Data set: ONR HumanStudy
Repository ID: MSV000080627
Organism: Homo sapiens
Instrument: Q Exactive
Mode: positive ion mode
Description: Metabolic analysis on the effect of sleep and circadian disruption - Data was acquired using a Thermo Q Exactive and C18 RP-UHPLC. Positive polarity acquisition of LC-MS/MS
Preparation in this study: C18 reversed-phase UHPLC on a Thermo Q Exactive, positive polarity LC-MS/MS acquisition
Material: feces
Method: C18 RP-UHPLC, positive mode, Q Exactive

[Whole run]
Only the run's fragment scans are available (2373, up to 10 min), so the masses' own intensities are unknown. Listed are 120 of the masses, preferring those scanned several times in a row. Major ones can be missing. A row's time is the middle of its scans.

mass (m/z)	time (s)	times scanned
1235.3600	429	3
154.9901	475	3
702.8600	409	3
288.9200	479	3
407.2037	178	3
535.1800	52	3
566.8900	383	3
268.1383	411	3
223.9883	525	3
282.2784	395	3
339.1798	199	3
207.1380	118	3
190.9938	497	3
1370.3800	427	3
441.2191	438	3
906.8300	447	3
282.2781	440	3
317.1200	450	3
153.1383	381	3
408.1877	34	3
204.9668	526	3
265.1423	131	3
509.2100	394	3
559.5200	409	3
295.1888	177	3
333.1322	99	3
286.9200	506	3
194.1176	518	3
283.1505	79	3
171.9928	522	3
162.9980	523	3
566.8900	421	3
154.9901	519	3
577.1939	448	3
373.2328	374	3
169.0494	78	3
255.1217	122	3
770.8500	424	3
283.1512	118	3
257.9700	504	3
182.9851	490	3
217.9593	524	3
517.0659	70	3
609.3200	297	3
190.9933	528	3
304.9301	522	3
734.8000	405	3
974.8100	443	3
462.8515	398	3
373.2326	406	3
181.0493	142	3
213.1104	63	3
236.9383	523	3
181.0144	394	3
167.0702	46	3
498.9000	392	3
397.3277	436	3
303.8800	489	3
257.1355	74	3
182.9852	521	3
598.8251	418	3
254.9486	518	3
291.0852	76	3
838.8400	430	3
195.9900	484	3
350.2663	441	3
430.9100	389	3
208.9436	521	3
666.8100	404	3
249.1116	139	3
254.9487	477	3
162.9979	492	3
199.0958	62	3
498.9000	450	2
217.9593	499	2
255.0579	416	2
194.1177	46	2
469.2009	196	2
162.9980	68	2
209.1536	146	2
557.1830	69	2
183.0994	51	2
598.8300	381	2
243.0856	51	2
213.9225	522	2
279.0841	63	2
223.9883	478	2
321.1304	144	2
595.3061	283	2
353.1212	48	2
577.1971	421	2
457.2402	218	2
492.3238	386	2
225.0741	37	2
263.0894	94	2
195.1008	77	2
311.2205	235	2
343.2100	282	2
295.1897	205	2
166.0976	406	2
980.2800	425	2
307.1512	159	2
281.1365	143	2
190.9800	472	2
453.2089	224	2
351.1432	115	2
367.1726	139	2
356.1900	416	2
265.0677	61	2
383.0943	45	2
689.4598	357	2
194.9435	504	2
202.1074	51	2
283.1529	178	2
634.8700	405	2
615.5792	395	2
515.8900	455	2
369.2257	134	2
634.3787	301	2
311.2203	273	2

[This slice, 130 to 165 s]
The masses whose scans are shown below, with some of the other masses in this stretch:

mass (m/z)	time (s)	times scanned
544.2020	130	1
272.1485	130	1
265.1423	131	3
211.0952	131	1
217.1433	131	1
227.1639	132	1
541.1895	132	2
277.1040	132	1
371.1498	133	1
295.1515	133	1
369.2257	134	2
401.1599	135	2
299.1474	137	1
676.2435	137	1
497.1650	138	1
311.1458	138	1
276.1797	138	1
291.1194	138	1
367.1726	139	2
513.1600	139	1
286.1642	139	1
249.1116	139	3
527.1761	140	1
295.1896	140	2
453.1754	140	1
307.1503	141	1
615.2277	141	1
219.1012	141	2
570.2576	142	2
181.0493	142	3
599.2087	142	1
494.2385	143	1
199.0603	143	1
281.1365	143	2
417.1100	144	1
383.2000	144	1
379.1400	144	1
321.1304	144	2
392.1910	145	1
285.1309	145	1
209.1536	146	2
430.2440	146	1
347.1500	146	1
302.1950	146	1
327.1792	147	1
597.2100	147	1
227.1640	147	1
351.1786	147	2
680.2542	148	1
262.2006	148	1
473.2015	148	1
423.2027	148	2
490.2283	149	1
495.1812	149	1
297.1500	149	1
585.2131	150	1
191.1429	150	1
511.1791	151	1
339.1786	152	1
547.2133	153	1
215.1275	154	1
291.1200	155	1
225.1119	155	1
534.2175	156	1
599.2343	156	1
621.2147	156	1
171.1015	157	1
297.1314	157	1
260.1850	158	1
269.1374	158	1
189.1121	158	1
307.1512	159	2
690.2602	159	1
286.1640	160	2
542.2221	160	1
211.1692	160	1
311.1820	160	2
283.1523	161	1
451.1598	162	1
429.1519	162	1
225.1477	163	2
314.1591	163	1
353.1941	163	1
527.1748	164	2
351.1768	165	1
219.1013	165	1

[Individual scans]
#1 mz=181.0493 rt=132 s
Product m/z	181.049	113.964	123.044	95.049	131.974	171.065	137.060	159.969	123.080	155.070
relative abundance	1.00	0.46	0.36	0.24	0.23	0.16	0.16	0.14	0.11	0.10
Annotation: Composition C9H9O4+; not identified further.

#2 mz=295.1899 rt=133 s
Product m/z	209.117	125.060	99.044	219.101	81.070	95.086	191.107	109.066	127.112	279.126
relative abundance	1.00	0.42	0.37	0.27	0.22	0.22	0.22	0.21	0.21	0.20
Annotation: Composition C17H27O4+; not identified further. Estimated probability 0.98.
Fragment ions:
  209.117 C12H17O3+
  191.107 C12H15O2+
  127.112 C8H15O+
  125.060 C7H9O2+
  109.066 C7H9O+
  99.044 C5H7O2+
  95.086 C7H11+
  81.070 C6H9+

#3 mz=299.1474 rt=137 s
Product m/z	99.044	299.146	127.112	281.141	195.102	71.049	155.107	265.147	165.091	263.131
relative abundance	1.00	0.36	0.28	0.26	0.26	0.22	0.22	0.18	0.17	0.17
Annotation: C15H23O6+; most likely C15H22O6 as [M+H]+. No structure assigned. Estimated probability 0.74.
Fragment ions:
  299.146 precursor
  195.102 C11H15O3+
  165.091 C10H13O2+
  155.107 C9H15O2+
  127.112 C8H15O+
  99.044 C5H7O2+
  71.049 C4H7O+

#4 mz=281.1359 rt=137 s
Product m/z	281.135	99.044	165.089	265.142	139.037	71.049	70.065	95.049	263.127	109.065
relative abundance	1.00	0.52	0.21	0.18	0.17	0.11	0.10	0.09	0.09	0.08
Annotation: Precursor loses H2O to 263.127. By mass alone: 70.065 C4H8N+. Often a marker: 70.065 (proline immonium); isomers are possible.

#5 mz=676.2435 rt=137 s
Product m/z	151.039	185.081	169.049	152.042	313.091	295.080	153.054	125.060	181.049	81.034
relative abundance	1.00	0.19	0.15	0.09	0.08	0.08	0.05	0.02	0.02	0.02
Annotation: C29H42NO17+; most likely C29H38O17 as [M+NH4]+. No structure assigned. Estimated probability 0.89. Class: Tannins.
Fragment ions:
  313.091 C14H17O8+
  295.080 C14H15O7+
  185.081 C9H13O4+
  169.049 C8H9O4+
  153.054 C8H9O3+
  151.039 C8H7O3+

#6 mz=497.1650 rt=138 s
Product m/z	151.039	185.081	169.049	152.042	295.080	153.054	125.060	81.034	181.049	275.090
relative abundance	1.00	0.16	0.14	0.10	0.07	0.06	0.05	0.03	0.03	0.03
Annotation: [M+H]+ of C23H28O12; a weak lead is COc1cc(C(=O)OCC2OC(Oc3cc(OC)c(OC)c(OC)c3)C(O)C(O)C2O)ccc1O or something close to it. Estimated probability 0.53. Class: Tannins.
Ranked candidates for C23H28O12 [M+H]+:
  COc1cc(C(=O)OCC2OC(Oc3cc(OC)c(OC)c(OC)c3)C(O)C(O)C2O)ccc1O 33%
  none of these 67%
Fragment ions:
  295.080 C14H15O7+
  185.081 C9H13O4+
  169.049 C8H9O4+
  153.054 C8H9O3+
  151.039 C8H7O3+
  125.060 C7H9O2+

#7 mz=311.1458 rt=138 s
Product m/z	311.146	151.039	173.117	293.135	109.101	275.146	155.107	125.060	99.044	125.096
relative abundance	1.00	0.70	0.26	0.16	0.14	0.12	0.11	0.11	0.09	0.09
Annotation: C14H24NaO6+; most likely C14H24O6 as [M+Na]+. No structure assigned. Estimated probability 0.75.
Fragment ions:
  311.146 precursor
  293.135 C14H22NaO5+
  173.117 C9H17O3+
  155.107 C9H15O2+
  151.039 C8H7O3+
  125.060 C7H9O2+
  109.101 C8H13+
  99.044 C5H7O2+

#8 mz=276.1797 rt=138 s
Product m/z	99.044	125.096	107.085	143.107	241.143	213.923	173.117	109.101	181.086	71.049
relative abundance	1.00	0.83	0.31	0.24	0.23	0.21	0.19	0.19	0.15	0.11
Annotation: C13H26NO5+; most likely C13H22O5 as [M+NH4]+. No structure assigned. Estimated probability 0.96.
Fragment ions:
  241.143 C13H21O4+
  181.086 C10H13O3+
  173.117 C9H17O3+
  143.107 C8H15O2+
  109.101 C8H13+
  107.085 C8H11+
  99.044 C5H7O2+
  71.049 C4H7O+

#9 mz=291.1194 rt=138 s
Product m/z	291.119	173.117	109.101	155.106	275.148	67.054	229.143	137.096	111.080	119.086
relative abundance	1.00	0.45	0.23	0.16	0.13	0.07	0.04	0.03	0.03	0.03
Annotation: Tentative composition C11H19N2O7+. This spectrum alone may not be enough to confirm it. Estimated probability 0.58.
Ranked candidates:
  Chrysopine, NC(=O)CCC1NCC2(OCC(O)C(O)C2O)OC1=O as [M+H]+ 13%
  NC(=O)CCC(NCC(=O)C(O)C(O)C(O)CO)C(=O)O as [M+H-H2O]+ 12%
  none of these 75%
Fragment ions:
  291.119 precursor
  173.117 C9H17O3+
  155.106 C9H15O2+
  137.096 C9H13O+
  119.086 C9H11+
  111.080 C7H11O+
  109.101 C8H13+
  67.054 C5H7+

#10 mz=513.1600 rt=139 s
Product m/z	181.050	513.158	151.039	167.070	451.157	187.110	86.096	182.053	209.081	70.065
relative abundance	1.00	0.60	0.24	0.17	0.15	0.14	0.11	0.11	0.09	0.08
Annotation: By mass alone: 86.096 C5H12N+, 70.065 C4H8N+.

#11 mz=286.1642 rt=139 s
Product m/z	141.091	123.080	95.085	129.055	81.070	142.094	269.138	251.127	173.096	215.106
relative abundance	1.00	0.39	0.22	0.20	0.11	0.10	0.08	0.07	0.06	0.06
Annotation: C14H24NO5+; most likely C14H20O5 as [M+NH4]+. No structure assigned. Estimated probability 0.99.
Ranked candidates for C14H20O5 [M+NH4]+:
  CC1(C2CCC(C3(C)CCC(=O)O3)O2)CCC(=O)O1 10%
  none of these 90%
Fragment ions:
  269.138 C14H21O5+
  251.127 C14H19O4+
  215.106 C14H15O2+
  173.096 C12H13O+
  141.091 C8H13O2+
  129.055 C6H9O3+
  95.085 C7H11+
  81.070 C6H9+

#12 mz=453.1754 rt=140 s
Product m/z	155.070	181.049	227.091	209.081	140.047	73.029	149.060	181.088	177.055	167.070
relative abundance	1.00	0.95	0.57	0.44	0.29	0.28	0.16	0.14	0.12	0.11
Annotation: Composition C22H29O10+; not identified further. Estimated probability 1.00. Class: Organooxygen compounds.
Fragment ions:
  227.091 C11H15O5+
  209.081 C11H13O4+
  181.049 C9H9O4+
  177.055 C10H9O3+
  167.070 C9H11O3+
  155.070 C8H11O3+
  149.060 C9H9O2+
  73.029 C3H5O2+

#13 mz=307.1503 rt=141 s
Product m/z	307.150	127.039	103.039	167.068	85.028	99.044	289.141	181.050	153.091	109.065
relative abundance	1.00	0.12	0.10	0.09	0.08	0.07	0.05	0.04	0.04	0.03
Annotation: C15H24NaO5+; most likely C15H24O5 as [M+Na]+. No structure assigned. Estimated probability 0.90.
Fragment ions:
  307.150 precursor
  289.141 C15H22NaO4+
  181.050 C9H9O4+
  167.068 C7H12NaO3+
  127.039 C6H7O3+
  109.065 C7H9O+
  103.039 C4H7O3+
  99.044 C5H7O2+
  85.028 C4H5O2+

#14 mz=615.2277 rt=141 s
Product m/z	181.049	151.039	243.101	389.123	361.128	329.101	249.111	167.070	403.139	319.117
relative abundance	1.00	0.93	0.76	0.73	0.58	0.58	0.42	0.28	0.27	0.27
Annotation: C28H39O15+; most likely C28H38O15 as [M+H]+. No structure assigned. Estimated probability 0.76.
Fragment ions:
  403.139 C21H23O8+
  389.123 C20H21O8+
  361.128 C19H21O7+
  329.101 C18H17O6+
  319.117 C17H19O6+
  249.111 C14H17O4+
  243.101 C15H15O3+
  181.049 C9H9O4+
  167.070 C9H11O3+
  151.039 C8H7O3+

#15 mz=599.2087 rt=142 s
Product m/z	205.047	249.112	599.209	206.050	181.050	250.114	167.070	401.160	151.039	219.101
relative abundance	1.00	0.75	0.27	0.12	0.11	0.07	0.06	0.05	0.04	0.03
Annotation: C29H36NaO12+; most likely C29H36O12 as [M+Na]+. No structure assigned. Estimated probability 0.72.
Fragment ions:
  599.209 precursor
  205.047 C9H10NaO4+
  181.050 C9H9O4+
  167.070 C9H11O3+
  151.039 C8H7O3+

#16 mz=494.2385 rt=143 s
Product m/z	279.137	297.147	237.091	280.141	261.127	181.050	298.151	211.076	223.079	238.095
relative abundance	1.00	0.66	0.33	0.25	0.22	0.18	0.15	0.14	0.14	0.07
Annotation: C25H36NO9+; most likely C25H32O9 as [M+NH4]+. No structure assigned.

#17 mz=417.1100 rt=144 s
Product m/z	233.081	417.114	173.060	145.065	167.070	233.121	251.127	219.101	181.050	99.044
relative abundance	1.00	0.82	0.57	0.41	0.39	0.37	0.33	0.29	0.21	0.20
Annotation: Tentative formulas, best first: C20H21N2O6S+, score 0.12.

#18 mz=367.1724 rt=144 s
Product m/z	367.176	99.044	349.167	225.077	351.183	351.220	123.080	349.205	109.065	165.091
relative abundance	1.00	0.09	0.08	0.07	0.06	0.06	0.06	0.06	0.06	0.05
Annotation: No annotation.

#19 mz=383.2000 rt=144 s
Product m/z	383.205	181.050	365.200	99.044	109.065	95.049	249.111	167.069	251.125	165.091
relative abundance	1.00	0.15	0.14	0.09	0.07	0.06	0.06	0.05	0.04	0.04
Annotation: No annotation.

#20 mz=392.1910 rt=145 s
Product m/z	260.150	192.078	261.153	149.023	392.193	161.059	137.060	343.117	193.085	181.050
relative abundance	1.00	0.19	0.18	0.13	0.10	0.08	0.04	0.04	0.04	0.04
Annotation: Reads as magnesium adduct ion (MgC16H33N2O5Cl+). Estimated probability 0.54.

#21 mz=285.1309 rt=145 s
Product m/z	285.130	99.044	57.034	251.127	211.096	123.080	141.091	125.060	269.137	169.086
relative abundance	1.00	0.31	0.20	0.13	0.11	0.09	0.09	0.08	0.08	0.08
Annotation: By mass alone: 57.034 C3H5O+. Tentative formulas, best first: C14H21O6+, score 0.24.

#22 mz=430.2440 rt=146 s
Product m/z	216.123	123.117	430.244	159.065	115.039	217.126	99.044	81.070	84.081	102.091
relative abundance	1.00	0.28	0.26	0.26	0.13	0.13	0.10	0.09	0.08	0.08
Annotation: [M+H]+ of C21H35NO8, probably COC(=O)CCC(=O)OCCN1C(C)(C)CC(OC(=O)CCC(=O)OC)CC1(C)C. Estimated probability 0.76.
Ranked candidates for C21H35NO8 [M+H]+:
  COC(=O)CCC(=O)OCCN1C(C)(C)CC(OC(=O)CCC(=O)OC)CC1(C)C 76%
  none of these 24%
Fragment ions:
  430.244 precursor
  216.123 C10H18NO4+
  159.065 C7H11O4+ from *CCOC(=O)CCC(=O)OC
  123.117 C9H15+
  115.039 C5H7O3+ from *C(=O)CCC(=O)OC
  102.091 C5H12NO+
  99.044 C5H7O2+
  84.081 C5H10N+ tetrahydropyridinium (piperidine type)
  81.070 C6H9+

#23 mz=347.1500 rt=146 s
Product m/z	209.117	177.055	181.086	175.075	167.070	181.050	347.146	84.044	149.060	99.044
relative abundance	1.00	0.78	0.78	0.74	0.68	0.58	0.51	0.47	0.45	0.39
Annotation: By mass alone: 84.044 C4H6NO+. Often a marker: 84.044 (glutamate or glutamine fragment); isomers are possible. Tentative formulas, best first: C20H19N4O2+, score 0.26.

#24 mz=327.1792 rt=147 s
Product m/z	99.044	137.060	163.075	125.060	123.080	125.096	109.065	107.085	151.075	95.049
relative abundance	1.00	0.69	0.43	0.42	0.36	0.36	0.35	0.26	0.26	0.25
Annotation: Tentative formulas, best first: C17H27O6+, score 0.59. Under C17H27O6+: fragments: 163.075 C10H11O2+, 151.075 C9H11O2+, 137.060 C8H9O2+, 125.060 C7H9O2+, 109.065 C7H9O+, 107.085 C8H11+, 99.044 C5H7O2+, 95.049 C6H7O+. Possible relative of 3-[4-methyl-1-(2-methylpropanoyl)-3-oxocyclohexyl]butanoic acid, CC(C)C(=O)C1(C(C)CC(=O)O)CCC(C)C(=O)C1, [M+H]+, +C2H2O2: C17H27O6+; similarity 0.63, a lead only.

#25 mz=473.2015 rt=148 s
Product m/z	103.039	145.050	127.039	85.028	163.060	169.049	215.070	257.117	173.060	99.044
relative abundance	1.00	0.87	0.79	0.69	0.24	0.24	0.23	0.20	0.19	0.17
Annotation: C22H33O11+; most likely C22H32O11 as [M+H]+. No structure assigned. Estimated probability 0.97.
Ranked candidates for C22H32O11 [M+H]+:
  CC(CCc1ccc(O)cc1)OC1OC(COC(=O)CC(C)(O)CC(=O)O)C(O)C(O)C1O 13%
  none of these 87%
Fragment ions:
  257.117 C16H17O3+
  215.070 C13H11O3+
  173.060 C11H9O2+
  169.049 C8H9O4+
  163.060 C6H11O5+
  145.050 C6H9O4+
  127.039 C6H7O3+
  103.039 C4H7O3+
  99.044 C5H7O2+
  85.028 C4H5O2+

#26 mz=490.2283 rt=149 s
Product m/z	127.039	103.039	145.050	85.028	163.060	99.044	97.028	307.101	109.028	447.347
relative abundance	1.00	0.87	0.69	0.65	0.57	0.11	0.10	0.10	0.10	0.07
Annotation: Appears at about the same time as scan 25, and the two masses fit one molecule, C22H32O11, as [M+H]+ there and [M+NH4]+ here. [M+NH4]+ of C22H32O11; a weak lead is CC(CCc1ccc(O)cc1)OC1OC(COC(=O)CC(C)(O)CC(=O)O)C(O)C(O)C1O or something close to it. Estimated probability 0.51.
Ranked candidates for C22H32O11 [M+NH4]+:
  CC(CCc1ccc(O)cc1)OC1OC(COC(=O)CC(C)(O)CC(=O)O)C(O)C(O)C1O 24%
  none of these 76%
Fragment ions:
  307.101 C12H19O9+
  163.060 C6H11O5+
  145.050 C6H9O4+
  127.039 C6H7O3+
  109.028 C6H5O2+
  103.039 C4H7O3+
  99.044 C5H7O2+
  97.028 C5H5O2+
  85.028 C4H5O2+

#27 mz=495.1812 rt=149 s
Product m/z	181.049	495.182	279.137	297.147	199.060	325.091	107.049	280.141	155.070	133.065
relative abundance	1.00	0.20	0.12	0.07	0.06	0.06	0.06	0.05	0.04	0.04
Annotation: Appears at about the same time as scan 26, and together they fit one molecule, C22H32O11, as [M+NH4]+ there and [M+Na]+ here. That would make the ion C22H32NaO11+.
Fragment ions:
  495.182 precursor
  199.060 C9H11O5+
  181.049 C9H9O4+
  155.070 C8H11O3+
  133.065 C9H9O+
  107.049 C7H7O+

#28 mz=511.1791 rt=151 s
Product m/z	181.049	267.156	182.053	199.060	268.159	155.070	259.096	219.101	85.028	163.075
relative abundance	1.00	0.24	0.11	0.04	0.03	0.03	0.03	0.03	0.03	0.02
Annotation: Composition C24H31O12+; not identified further. Estimated probability 0.96. Class: Tannins.
Fragment ions:
  199.060 C9H11O5+
  181.049 C9H9O4+

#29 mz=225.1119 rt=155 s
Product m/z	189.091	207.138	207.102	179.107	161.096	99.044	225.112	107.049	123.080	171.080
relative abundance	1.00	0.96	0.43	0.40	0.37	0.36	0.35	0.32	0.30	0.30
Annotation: Composition C12H17O4+; not identified further. Estimated probability 1.00.
Fragment ions:
  225.112 precursor
  207.102 C12H15O3+
  189.091 C12H13O2+
  179.107 C11H15O2+
  171.080 C12H11O+
  161.096 C11H13O+
  107.049 C7H7O+
  99.044 C5H7O2+

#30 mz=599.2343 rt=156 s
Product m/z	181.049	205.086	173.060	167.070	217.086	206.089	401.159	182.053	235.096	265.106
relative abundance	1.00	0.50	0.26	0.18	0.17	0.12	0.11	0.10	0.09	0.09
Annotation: C28H39O14+; most likely C28H38O14 as [M+H]+. No structure assigned. Estimated probability 0.98. Class: Lignan glycosides.
Fragment ions:
  401.159 C22H25O7+
  265.106 C14H17O5+
  235.096 C13H15O4+
  217.086 C13H13O3+
  205.086 C12H13O3+
  181.049 C9H9O4+
  173.060 C11H9O2+
  167.070 C9H11O3+

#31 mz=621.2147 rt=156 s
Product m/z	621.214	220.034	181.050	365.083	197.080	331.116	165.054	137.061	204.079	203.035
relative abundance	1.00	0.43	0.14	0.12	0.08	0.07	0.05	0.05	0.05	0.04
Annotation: Appears at about the same time as scan 30, and together they fit one molecule, C28H38O14, as [M+H]+ there and [M+Na]+ here. The ion is then C28H38NaO14+.
Fragment ions:
  621.214 precursor
  203.035 C11H7O4+
  197.080 C10H13O4+
  181.050 C9H9O4+
  165.054 C9H9O3+

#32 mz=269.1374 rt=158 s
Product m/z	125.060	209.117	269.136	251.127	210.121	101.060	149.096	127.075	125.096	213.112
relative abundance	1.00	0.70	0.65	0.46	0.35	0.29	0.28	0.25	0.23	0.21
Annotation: Composition C14H21O5+; not identified further. Estimated probability 0.93.
Fragment ions:
  269.136 precursor
  251.127 C14H19O4+
  213.112 C11H17O4+
  209.117 C12H17O3+
  149.096 C10H13O+
  127.075 C7H11O2+
  125.060 C7H9O2+
  101.060 C5H9O2+

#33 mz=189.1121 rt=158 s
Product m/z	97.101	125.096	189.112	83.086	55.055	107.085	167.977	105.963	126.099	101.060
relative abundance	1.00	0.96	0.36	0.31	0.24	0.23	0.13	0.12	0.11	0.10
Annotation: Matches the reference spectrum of Azelaic acid. Formula C9H16O4, ion [M+H]+, structure OC(=O)CCCCCCCC(=O)O. Lipid shorthand: FA 9:1;O2. Belongs to Fatty Acyls.
Fragment ions:
  189.112 precursor
  107.085 C8H11+
  97.101 C7H13+
  83.086 C6H11+
  55.055 C4H7+

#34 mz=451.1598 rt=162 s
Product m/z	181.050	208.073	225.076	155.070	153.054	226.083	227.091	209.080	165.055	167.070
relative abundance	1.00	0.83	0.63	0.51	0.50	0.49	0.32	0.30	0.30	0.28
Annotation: Composition C22H27O10+; not identified further. Estimated probability 0.99. Class: Organooxygen compounds.
Fragment ions:
  227.091 C11H15O5+
  225.076 C11H13O5+
  209.080 C11H13O4+
  181.050 C9H9O4+
  167.070 C9H11O3+
  165.055 C9H9O3+
  155.070 C8H11O3+
  153.054 C8H9O3+

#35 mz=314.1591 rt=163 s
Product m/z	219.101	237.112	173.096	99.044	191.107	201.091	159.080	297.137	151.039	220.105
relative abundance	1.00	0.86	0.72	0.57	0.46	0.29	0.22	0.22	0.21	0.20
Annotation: C15H24NO6+; most likely C15H20O6 as [M+NH4]+. No structure assigned. Estimated probability 0.98.
Fragment ions:
  237.112 C13H17O4+
  219.101 C13H15O3+
  201.091 C13H13O2+
  191.107 C12H15O2+
  173.096 C12H13O+
  159.080 C11H11O+
  151.039 C8H7O3+
  99.044 C5H7O2+

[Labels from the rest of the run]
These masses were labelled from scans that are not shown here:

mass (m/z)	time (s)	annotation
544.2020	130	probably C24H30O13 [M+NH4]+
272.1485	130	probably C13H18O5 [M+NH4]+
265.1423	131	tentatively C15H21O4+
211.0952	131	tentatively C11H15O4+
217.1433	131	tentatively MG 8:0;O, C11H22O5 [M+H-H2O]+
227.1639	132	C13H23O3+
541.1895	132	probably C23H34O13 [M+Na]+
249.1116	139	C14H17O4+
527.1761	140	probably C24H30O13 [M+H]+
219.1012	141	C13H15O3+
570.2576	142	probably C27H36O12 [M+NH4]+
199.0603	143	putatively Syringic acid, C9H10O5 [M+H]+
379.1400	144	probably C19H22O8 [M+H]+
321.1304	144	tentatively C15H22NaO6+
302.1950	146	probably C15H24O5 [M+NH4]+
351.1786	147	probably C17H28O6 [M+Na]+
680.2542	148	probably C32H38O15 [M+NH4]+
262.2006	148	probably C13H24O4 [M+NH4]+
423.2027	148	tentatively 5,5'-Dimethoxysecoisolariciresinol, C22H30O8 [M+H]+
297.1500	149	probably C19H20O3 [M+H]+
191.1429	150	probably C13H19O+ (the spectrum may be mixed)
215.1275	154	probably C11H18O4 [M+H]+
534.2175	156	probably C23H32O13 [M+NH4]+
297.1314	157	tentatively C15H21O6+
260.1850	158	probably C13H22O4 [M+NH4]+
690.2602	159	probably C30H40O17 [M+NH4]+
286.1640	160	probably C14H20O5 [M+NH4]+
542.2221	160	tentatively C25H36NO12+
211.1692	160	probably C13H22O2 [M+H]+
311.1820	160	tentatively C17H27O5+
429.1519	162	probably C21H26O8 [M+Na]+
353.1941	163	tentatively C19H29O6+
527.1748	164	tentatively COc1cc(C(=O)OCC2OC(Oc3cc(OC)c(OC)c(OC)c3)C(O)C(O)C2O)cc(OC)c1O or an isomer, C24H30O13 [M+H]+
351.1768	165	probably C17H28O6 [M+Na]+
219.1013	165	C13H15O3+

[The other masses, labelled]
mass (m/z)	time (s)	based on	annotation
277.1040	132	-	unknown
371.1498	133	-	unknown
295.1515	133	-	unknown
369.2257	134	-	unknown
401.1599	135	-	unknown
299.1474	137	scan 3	probably C15H22O6 [M+H]+
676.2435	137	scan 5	probably C29H38O17 [M+NH4]+
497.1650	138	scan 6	tentatively COc1cc(C(=O)OCC2OC(Oc3cc(OC)c(OC)c(OC)c3)C(O)C(O)C2O)ccc1O or an isomer, C23H28O12 [M+H]+
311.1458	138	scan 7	probably C14H24O6 [M+Na]+
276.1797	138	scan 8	probably C13H22O5 [M+NH4]+
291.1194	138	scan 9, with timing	tentatively C11H19N2O7+, though it may just be [M+Na]+ of the molecule that gives 286.1642 (C14H20O5)
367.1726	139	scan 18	unknown
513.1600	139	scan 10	unknown
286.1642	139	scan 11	probably C14H20O5 [M+NH4]+
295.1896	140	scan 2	C17H27O4+
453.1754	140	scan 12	C22H29O10+
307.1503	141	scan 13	probably C15H24O5 [M+Na]+
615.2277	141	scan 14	probably C28H38O15 [M+H]+
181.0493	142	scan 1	probably C9H9O4+
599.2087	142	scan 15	probably C29H36O12 [M+Na]+
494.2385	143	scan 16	probably C25H32O9 [M+NH4]+
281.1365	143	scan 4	unknown
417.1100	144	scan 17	unknown
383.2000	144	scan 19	unknown
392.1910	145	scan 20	probably a magnesium adduct ion
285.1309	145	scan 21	unknown
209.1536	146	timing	probably [M+H-2H2O]+ of the molecule that gives 262.2006 (C13H24O4)
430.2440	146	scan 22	likely COC(=O)CCC(=O)OCCN1C(C)(C)CC(OC(=O)CCC(=O)OC)CC1(C)C, C21H35NO8 [M+H]+, usually a lab contaminant
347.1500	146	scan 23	unknown
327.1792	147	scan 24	unknown
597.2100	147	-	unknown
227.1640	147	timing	probably [M+H-H2O]+ of the molecule that gives 262.2006 (C13H24O4)
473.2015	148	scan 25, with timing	probably [M+H]+ of the molecule that gives 490.2283 (C22H32O11)
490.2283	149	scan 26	tentatively CC(CCc1ccc(O)cc1)OC1OC(COC(=O)CC(C)(O)CC(=O)O)C(O)C(O)C1O or an isomer, C22H32O11 [M+NH4]+
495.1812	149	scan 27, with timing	probably [M+Na]+ of the molecule that gives 490.2283 (C22H32O11)
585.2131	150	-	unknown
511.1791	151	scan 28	C24H31O12+
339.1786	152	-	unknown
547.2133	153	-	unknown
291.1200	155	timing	probably [M+Na]+ of the molecule that gives 286.1640 (C14H20O5)
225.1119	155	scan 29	C12H17O4+
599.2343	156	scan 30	probably C28H38O14 [M+H]+
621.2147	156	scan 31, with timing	probably [M+Na]+ of the molecule that gives 599.2343 (C28H38O14)
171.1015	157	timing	probably [M+H-H2O]+ of the molecule that gives 189.1121 (putatively Azelaic acid)
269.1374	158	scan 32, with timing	probably [M+H]+ of the molecule that gives 286.1640 (C14H20O5)
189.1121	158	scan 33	putatively Azelaic acid, C9H16O4 [M+H]+
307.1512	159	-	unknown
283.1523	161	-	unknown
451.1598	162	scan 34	C22H27O10+
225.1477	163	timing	probably [M+H-H2O]+ of the molecule that gives 260.1850 (C13H22O4)
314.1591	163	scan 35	probably C15H20O6 [M+NH4]+

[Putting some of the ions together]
- At 148 s, 3 masses probably come from one molecule, C13H24O4: 262.2006 [M+NH4]+, 227.1640 [M+H-H2O]+ and 209.1536 [M+H-2H2O]+.
- At 149 s, 3 masses probably come from one molecule, tentatively CC(CCc1ccc(O)cc1)OC1OC(COC(=O)CC(C)(O)CC(=O)O)C(O)C(O)C1O or an isomer (C22H32O11): 490.2283 [M+NH4]+, 473.2015 [M+H]+ and 495.1812 [M+Na]+.
- At 156 s, 2 masses probably come from one molecule, C28H38O14: 599.2343 [M+H]+ and 621.2147 [M+Na]+.
- At 158 s, 2 masses probably come from one molecule, C13H22O4: 260.1850 [M+NH4]+ and 225.1477 [M+H-H2O]+.
- At 158 s, 2 masses probably come from one molecule, putatively Azelaic acid (C9H16O4): 189.1121 [M+H]+ and 171.1015 [M+H-H2O]+.
- At 160 s, 3 masses probably come from one molecule, C14H20O5: 286.1640 [M+NH4]+, 269.1374 [M+H]+ and 291.1200 [M+Na]+.